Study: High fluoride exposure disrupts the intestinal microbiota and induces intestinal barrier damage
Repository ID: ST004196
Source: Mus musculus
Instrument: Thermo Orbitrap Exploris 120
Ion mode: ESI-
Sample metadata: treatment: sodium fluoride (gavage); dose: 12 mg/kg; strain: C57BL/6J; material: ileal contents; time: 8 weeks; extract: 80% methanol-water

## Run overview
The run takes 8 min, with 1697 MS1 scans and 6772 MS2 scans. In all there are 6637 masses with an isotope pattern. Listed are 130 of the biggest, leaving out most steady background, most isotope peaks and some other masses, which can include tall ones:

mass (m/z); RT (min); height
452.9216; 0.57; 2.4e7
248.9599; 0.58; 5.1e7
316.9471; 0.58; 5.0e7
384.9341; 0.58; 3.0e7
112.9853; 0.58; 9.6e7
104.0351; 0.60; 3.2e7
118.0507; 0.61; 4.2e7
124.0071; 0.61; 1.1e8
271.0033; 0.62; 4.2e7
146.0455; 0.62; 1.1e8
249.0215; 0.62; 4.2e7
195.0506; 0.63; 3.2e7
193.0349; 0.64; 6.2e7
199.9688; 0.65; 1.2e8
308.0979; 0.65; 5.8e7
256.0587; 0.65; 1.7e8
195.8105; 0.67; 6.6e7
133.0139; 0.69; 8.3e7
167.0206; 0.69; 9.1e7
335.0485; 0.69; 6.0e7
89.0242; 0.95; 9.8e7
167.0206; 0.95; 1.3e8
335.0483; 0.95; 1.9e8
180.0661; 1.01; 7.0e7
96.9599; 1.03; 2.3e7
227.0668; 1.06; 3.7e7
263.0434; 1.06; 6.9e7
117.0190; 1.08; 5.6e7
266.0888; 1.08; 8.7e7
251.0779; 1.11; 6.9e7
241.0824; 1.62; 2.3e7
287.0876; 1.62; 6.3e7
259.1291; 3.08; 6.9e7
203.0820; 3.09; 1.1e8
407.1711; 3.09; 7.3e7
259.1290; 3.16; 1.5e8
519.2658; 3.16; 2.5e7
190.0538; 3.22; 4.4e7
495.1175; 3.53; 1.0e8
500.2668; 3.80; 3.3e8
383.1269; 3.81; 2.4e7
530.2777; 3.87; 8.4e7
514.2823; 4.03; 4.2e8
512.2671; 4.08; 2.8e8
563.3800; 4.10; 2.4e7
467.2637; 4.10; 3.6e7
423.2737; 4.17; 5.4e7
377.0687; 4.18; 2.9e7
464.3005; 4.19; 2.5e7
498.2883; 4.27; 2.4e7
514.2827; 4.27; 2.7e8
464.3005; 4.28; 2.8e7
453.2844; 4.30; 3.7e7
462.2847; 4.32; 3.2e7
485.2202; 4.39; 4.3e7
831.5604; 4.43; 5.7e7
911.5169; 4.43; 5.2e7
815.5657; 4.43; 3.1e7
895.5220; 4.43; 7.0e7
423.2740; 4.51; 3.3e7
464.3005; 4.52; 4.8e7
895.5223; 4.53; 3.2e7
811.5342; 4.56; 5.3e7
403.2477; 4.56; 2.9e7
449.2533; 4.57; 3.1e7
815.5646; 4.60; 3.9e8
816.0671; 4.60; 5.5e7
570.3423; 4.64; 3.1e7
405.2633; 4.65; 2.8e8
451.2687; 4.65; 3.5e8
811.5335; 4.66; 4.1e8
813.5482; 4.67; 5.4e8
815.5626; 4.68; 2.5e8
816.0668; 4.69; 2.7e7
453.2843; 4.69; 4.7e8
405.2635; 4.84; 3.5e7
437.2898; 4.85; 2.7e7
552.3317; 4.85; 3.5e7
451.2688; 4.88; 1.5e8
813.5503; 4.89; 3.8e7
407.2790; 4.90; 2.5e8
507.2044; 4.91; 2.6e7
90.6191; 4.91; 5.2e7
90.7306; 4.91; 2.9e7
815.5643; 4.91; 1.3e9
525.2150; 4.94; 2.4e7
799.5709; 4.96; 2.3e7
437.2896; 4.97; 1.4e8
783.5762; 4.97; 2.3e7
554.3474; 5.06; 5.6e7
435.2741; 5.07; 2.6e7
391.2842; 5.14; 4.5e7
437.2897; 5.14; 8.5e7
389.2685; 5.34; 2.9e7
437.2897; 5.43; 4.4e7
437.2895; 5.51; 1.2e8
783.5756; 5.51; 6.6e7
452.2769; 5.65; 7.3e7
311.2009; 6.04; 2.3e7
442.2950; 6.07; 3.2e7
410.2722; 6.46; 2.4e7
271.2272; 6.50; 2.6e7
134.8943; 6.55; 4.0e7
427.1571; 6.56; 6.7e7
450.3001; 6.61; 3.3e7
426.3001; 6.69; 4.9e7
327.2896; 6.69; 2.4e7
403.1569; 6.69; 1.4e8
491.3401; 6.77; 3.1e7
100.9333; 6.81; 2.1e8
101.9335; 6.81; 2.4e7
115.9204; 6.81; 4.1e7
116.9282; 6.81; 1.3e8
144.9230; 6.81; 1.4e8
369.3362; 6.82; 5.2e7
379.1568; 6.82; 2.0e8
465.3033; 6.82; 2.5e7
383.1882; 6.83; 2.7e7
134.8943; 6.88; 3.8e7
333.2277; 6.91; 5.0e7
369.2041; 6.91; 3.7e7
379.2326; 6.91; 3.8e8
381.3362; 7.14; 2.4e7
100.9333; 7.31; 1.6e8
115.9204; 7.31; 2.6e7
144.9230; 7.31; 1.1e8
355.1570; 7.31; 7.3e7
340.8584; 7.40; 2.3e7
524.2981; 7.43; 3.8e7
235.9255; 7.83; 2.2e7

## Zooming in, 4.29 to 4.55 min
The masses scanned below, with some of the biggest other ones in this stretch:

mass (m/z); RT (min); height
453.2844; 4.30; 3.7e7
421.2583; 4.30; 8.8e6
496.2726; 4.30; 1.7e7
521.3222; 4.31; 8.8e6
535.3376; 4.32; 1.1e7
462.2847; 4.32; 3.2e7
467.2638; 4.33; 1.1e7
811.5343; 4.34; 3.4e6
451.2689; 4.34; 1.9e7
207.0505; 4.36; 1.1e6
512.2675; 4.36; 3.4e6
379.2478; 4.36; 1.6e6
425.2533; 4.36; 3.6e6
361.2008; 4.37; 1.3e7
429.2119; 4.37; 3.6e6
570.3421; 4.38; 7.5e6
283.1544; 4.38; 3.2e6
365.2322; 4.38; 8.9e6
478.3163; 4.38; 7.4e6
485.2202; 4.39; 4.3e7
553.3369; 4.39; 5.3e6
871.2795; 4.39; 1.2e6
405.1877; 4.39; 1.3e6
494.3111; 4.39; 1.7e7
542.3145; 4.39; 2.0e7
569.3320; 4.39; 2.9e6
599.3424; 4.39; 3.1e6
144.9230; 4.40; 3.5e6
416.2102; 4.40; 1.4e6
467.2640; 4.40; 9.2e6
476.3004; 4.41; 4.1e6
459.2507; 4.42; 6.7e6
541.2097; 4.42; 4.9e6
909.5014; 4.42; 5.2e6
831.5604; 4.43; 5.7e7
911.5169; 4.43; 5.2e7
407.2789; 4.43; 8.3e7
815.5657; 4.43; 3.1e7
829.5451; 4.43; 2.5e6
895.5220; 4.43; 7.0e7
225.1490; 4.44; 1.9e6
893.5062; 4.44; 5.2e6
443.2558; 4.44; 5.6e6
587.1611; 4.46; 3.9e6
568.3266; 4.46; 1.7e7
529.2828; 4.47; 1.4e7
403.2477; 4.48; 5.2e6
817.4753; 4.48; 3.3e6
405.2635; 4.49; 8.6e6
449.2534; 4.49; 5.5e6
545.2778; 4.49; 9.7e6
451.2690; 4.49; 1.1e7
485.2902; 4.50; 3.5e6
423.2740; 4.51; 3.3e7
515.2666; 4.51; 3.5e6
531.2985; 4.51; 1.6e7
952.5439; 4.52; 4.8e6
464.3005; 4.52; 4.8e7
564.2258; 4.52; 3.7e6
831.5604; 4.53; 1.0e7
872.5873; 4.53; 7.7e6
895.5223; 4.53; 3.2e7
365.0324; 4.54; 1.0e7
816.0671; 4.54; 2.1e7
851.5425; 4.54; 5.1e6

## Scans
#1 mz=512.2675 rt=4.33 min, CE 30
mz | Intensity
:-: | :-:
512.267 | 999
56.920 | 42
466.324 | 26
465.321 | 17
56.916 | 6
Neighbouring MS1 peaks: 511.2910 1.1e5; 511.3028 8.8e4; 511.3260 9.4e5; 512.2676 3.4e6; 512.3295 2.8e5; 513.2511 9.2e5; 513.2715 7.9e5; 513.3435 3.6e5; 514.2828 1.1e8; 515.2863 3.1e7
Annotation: Ion formula probably C26H42NO7S-. Another ion of the same compound would help confirm this.

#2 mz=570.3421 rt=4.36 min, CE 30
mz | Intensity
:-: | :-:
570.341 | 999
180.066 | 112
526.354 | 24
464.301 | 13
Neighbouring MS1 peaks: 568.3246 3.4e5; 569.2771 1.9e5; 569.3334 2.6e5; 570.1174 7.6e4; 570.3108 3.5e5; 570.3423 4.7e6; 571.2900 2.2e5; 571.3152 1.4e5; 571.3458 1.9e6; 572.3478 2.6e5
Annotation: Mass differences fit CO2 to 526.354. Likely Tyr-CA, CC(CCC(=O)NC(Cc1ccc(O)cc1)C(=O)O)C1CCC2C3C(O)CC4CC(O)CCC4(C)C3CC(O)C12C or a close isomer (C33H49NO7, [M-H]-).
Structure candidates for C33H49NO7 [M-H]-, most likely first: Tyr-CA, CC(CCC(=O)NC(Cc1ccc(O)cc1)C(=O)O)C1CCC2C3C(O)CC4CC(O)CCC4(C)C3CC(O)C12C: 0.10 | Tyr-aMCA, CC(CCC(=O)NC(Cc1ccc(O)cc1)C(=O)O)C1CCC2C3C(O)C(O)C4CC(O)CCC4(C)C3CCC12C (in silico): 0.05 | CC(CCC(=O)NC(Cc1ccc(O)cc1)C(=O)O)C1C(O)CC2C3C(O)CC4CC(O)CCC4(C)C3CCC21C (in silico): 0.03 | not listed: 0.82

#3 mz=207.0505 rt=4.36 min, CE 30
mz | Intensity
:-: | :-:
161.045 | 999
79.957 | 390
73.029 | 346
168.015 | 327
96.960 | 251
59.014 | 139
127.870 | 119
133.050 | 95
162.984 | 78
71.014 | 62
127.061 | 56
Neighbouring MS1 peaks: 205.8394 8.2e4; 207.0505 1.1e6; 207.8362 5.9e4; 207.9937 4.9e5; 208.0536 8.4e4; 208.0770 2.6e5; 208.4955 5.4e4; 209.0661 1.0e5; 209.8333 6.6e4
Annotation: The ion is C7H11O7-.

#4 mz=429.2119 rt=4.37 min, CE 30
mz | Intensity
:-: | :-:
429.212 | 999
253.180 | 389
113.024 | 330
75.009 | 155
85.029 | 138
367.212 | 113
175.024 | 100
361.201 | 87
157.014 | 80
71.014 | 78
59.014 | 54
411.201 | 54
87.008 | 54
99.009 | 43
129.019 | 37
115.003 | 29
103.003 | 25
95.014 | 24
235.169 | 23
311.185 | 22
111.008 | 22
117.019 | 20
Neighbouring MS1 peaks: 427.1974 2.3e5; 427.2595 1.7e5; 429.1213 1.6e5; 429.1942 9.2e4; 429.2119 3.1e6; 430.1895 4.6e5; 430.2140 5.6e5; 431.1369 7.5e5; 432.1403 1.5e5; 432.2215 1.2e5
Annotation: The ion is C21H33O9-.

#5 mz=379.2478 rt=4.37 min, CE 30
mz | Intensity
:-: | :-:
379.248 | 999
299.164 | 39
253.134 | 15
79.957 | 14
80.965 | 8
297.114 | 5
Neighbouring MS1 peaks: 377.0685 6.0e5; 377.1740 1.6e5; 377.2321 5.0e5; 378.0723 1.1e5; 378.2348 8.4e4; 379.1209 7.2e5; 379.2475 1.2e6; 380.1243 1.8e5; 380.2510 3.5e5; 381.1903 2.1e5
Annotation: Ion formula probably C22H35O5-.

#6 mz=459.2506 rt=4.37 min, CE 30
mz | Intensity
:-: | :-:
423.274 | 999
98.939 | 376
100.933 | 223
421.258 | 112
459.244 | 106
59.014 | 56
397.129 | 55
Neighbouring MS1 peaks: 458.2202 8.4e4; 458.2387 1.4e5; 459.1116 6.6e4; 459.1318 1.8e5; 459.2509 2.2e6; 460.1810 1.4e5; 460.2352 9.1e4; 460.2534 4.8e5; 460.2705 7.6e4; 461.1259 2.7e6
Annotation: Ion C24H40ClO6-, likely [M+Cl]- of C24H40O6; structure open. Another ion of the same compound would help confirm this.

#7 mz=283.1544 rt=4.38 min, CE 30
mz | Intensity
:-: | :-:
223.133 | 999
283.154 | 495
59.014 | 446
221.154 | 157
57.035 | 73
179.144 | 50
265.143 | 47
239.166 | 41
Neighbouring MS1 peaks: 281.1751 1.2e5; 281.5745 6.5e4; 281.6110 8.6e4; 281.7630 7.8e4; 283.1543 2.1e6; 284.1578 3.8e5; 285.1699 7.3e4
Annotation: The ion is C15H23O5-.

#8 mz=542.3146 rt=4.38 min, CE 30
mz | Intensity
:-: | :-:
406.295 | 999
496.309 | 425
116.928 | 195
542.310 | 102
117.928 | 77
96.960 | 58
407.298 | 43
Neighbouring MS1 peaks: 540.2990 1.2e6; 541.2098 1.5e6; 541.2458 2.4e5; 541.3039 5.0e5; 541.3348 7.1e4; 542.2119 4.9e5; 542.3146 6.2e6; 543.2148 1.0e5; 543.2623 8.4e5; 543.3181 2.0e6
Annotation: The ion is C28H48NO7S-. Class: Steroids and steroid derivatives.

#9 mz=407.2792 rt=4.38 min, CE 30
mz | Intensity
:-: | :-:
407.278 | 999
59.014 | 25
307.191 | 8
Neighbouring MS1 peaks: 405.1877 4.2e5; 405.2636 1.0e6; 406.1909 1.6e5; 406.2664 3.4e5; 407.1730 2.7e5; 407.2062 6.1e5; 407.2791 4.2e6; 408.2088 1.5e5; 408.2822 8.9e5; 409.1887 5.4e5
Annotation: Ion C24H39O5-, likely [M-H]- of C24H40O5; structure open.

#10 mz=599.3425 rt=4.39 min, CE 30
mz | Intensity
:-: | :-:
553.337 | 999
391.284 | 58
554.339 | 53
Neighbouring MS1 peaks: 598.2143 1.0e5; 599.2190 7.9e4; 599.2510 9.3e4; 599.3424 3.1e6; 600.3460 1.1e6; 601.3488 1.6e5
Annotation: The ion is C31H51O11-.

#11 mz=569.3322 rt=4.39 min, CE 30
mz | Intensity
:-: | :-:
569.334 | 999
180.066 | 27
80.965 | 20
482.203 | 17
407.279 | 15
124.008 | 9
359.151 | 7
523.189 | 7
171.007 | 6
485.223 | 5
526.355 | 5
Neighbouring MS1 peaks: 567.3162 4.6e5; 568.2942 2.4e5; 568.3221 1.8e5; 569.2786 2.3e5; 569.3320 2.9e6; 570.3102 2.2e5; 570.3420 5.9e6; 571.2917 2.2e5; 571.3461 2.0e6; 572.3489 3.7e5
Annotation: Mass differences fit C6H10O5 to 407.279. Ion formula probably C30H49O10-. A better scan would help confirm this.

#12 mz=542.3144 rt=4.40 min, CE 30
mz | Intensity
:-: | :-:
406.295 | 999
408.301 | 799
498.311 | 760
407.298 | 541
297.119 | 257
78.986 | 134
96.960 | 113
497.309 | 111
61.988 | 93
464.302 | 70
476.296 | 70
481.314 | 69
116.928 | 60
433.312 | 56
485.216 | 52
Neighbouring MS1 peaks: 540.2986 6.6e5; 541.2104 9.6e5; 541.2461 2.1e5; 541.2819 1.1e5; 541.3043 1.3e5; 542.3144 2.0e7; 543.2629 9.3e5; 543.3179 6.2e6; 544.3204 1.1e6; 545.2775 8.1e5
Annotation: The ion is C28H48NO7S-. A better scan would help confirm this.

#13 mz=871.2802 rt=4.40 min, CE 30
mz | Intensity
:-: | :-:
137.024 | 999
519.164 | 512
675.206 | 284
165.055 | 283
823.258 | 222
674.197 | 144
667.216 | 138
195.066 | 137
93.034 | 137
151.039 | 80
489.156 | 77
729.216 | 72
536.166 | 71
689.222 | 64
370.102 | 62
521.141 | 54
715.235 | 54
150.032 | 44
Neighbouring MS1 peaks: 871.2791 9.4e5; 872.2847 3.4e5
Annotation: No confident formula. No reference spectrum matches.

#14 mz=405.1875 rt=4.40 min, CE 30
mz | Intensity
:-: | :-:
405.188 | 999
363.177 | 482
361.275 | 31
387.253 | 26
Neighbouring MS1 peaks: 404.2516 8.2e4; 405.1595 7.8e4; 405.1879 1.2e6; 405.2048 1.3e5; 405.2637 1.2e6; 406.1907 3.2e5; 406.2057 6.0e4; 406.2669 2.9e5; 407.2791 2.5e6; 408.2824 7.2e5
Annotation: Mass differences fit C2H2O to 363.177. Candidate ion formulas, none certain: C18H33N2O4S2- 0.56; C17H29N2O9- 0.14. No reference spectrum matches. The spectrum may be mixed.

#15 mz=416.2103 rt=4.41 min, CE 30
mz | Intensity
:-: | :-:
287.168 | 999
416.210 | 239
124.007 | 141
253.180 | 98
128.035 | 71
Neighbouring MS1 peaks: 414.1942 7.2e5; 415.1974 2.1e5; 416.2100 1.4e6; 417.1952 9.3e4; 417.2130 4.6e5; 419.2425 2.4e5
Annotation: Mass differences fit C5H7NO3 to 287.168. Candidate ion formulas, none certain: C20H34NO6S- 0.86. Top candidate: [M-H]- of C20H35NO6S. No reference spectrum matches.

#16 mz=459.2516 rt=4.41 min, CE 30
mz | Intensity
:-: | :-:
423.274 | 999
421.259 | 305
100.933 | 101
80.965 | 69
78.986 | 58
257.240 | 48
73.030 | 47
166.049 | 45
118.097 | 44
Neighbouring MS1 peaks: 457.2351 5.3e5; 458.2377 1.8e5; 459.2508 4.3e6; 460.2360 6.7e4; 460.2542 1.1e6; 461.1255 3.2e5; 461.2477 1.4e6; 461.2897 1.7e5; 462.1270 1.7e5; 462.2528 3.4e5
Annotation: Ion C24H40ClO6-, likely [M+Cl]- of C24H40O6; structure open. Another ion of the same compound would help confirm this.

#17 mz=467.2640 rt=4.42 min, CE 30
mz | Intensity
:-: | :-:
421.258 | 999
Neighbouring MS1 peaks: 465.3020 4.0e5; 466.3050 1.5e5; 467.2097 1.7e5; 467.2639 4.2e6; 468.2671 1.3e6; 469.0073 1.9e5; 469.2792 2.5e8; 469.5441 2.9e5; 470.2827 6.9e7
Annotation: The ion is C25H39O8-.

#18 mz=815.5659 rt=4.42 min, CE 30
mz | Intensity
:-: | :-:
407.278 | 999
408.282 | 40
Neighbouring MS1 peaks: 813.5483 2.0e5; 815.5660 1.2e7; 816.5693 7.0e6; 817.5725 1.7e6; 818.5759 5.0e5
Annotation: Comes out with scan 9, and the two masses fit one molecule, C24H40O5, as [M-H]- there and [2M-H]- here. That would make the ion C48H79O10-.

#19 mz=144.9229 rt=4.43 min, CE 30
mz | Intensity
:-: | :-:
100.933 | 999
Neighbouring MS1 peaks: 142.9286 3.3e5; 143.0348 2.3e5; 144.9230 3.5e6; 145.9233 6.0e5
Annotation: Likely inorganic or metal-containing ion. A better scan would help confirm this.

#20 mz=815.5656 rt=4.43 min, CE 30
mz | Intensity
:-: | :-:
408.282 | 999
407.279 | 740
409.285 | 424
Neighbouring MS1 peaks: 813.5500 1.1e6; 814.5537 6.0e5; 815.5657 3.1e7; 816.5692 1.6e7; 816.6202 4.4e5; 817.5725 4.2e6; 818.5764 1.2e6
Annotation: Appears at about the same time as scan 9, and together they fit one molecule, C24H40O5, as [M-H]- there and [2M-H]- here. The ion is then C48H79O10-.

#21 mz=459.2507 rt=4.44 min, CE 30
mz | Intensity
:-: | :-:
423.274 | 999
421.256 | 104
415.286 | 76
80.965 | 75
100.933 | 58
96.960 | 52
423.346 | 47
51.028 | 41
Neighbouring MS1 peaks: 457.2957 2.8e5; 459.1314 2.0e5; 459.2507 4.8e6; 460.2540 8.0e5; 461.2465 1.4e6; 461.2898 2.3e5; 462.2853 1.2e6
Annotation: Mass differences fit HCl to 423.274. Ion C24H40ClO6-, likely [M+Cl]- of C24H40O6; structure open. Another ion of the same compound would help confirm this.

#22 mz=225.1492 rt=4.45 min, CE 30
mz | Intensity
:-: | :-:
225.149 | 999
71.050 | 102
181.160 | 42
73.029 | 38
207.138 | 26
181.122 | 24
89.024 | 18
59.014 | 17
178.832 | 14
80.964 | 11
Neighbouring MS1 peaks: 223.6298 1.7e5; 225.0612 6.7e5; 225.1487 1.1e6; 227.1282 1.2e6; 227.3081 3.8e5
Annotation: The ion is C13H21O3-.

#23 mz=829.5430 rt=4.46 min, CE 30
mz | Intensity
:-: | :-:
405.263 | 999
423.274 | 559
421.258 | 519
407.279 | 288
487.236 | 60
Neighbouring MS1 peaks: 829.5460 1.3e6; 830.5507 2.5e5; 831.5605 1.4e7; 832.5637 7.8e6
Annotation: Ion formula probably C48H77O11-.

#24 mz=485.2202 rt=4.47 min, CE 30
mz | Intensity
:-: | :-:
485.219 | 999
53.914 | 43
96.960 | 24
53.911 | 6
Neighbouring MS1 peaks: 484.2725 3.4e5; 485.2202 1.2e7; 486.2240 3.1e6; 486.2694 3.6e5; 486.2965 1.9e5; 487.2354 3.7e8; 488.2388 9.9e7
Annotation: Ion formula probably C24H37O8S-.

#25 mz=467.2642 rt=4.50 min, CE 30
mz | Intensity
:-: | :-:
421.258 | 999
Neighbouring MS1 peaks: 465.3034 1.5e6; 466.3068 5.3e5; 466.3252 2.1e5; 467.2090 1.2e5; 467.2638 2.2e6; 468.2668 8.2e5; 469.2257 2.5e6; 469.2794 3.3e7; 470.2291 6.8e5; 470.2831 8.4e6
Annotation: The ion is C25H39O8-.

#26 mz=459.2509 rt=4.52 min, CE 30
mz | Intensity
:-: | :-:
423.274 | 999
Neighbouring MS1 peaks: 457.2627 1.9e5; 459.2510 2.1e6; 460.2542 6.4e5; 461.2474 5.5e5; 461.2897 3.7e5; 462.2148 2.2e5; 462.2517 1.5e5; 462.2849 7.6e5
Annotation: Ion C24H40ClO6-, likely [M+Cl]- of C24H40O6; structure open.

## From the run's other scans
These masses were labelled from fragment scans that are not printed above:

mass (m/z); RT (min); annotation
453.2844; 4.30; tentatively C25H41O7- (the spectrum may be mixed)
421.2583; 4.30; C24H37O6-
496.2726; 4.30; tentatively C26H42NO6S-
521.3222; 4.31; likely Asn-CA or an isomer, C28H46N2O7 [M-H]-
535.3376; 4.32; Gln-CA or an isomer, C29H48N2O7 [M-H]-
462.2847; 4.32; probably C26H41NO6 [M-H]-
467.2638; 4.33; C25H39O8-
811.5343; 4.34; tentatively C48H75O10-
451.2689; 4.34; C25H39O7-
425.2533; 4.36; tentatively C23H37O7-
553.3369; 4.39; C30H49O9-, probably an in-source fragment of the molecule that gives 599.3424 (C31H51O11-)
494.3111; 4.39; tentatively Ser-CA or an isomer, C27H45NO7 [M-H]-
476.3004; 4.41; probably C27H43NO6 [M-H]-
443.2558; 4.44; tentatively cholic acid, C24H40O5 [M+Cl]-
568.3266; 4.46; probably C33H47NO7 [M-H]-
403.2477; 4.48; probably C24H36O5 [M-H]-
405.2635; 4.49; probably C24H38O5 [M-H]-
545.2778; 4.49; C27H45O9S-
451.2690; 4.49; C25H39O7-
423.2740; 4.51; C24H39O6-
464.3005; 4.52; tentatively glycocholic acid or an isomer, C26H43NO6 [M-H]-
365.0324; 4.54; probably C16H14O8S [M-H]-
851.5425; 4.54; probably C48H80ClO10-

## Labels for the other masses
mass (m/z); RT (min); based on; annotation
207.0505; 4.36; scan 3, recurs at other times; C7H11O7- (perhaps background, or a peak's tail)
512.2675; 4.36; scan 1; tentatively C26H42NO7S-
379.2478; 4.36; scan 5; tentatively C22H35O5-
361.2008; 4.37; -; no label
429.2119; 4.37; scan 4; C21H33O9-
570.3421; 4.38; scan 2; likely Tyr-CA or an isomer, C33H49NO7 [M-H]-
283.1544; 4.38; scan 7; C15H23O5-
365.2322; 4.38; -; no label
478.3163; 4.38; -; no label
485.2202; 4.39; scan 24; tentatively C24H37O8S-
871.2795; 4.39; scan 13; no label
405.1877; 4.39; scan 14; no label
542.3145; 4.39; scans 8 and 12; C28H48NO7S-
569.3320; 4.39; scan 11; tentatively C30H49O10-
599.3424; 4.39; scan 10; C31H51O11-
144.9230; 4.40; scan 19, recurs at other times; probably an inorganic or metal-containing ion (perhaps background, or a peak's tail)
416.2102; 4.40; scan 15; no label
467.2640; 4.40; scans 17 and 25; C25H39O8-
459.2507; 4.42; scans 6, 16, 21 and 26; probably C24H40O6 [M+Cl]-
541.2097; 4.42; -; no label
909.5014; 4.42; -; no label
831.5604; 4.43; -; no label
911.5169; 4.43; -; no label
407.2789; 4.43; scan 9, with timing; probably [M-H]- of the molecule that gives 443.2558 (tentatively cholic acid)
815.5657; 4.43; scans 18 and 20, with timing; probably [2M-H]- of the molecule that gives 443.2558 (tentatively cholic acid)
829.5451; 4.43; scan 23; tentatively C48H77O11-
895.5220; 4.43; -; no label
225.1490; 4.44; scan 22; C13H21O3-
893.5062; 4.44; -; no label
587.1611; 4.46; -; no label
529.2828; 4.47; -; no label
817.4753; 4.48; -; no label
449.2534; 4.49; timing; probably [M+HCOO]- of the molecule that gives 403.2477 (C24H36O5)
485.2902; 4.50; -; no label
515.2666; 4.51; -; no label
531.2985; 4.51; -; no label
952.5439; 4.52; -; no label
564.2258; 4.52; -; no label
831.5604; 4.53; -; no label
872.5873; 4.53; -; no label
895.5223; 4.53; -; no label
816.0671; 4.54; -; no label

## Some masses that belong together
- At 4.44 min, 3 masses probably come from one molecule, tentatively cholic acid (C24H40O5): 443.2558 [M+Cl]-, 407.2789 [M-H]- and 815.5657 [2M-H]-.
- At 4.48 min, 2 masses probably come from one molecule, C24H36O5: 403.2477 [M-H]- and 449.2534 [M+HCOO]-.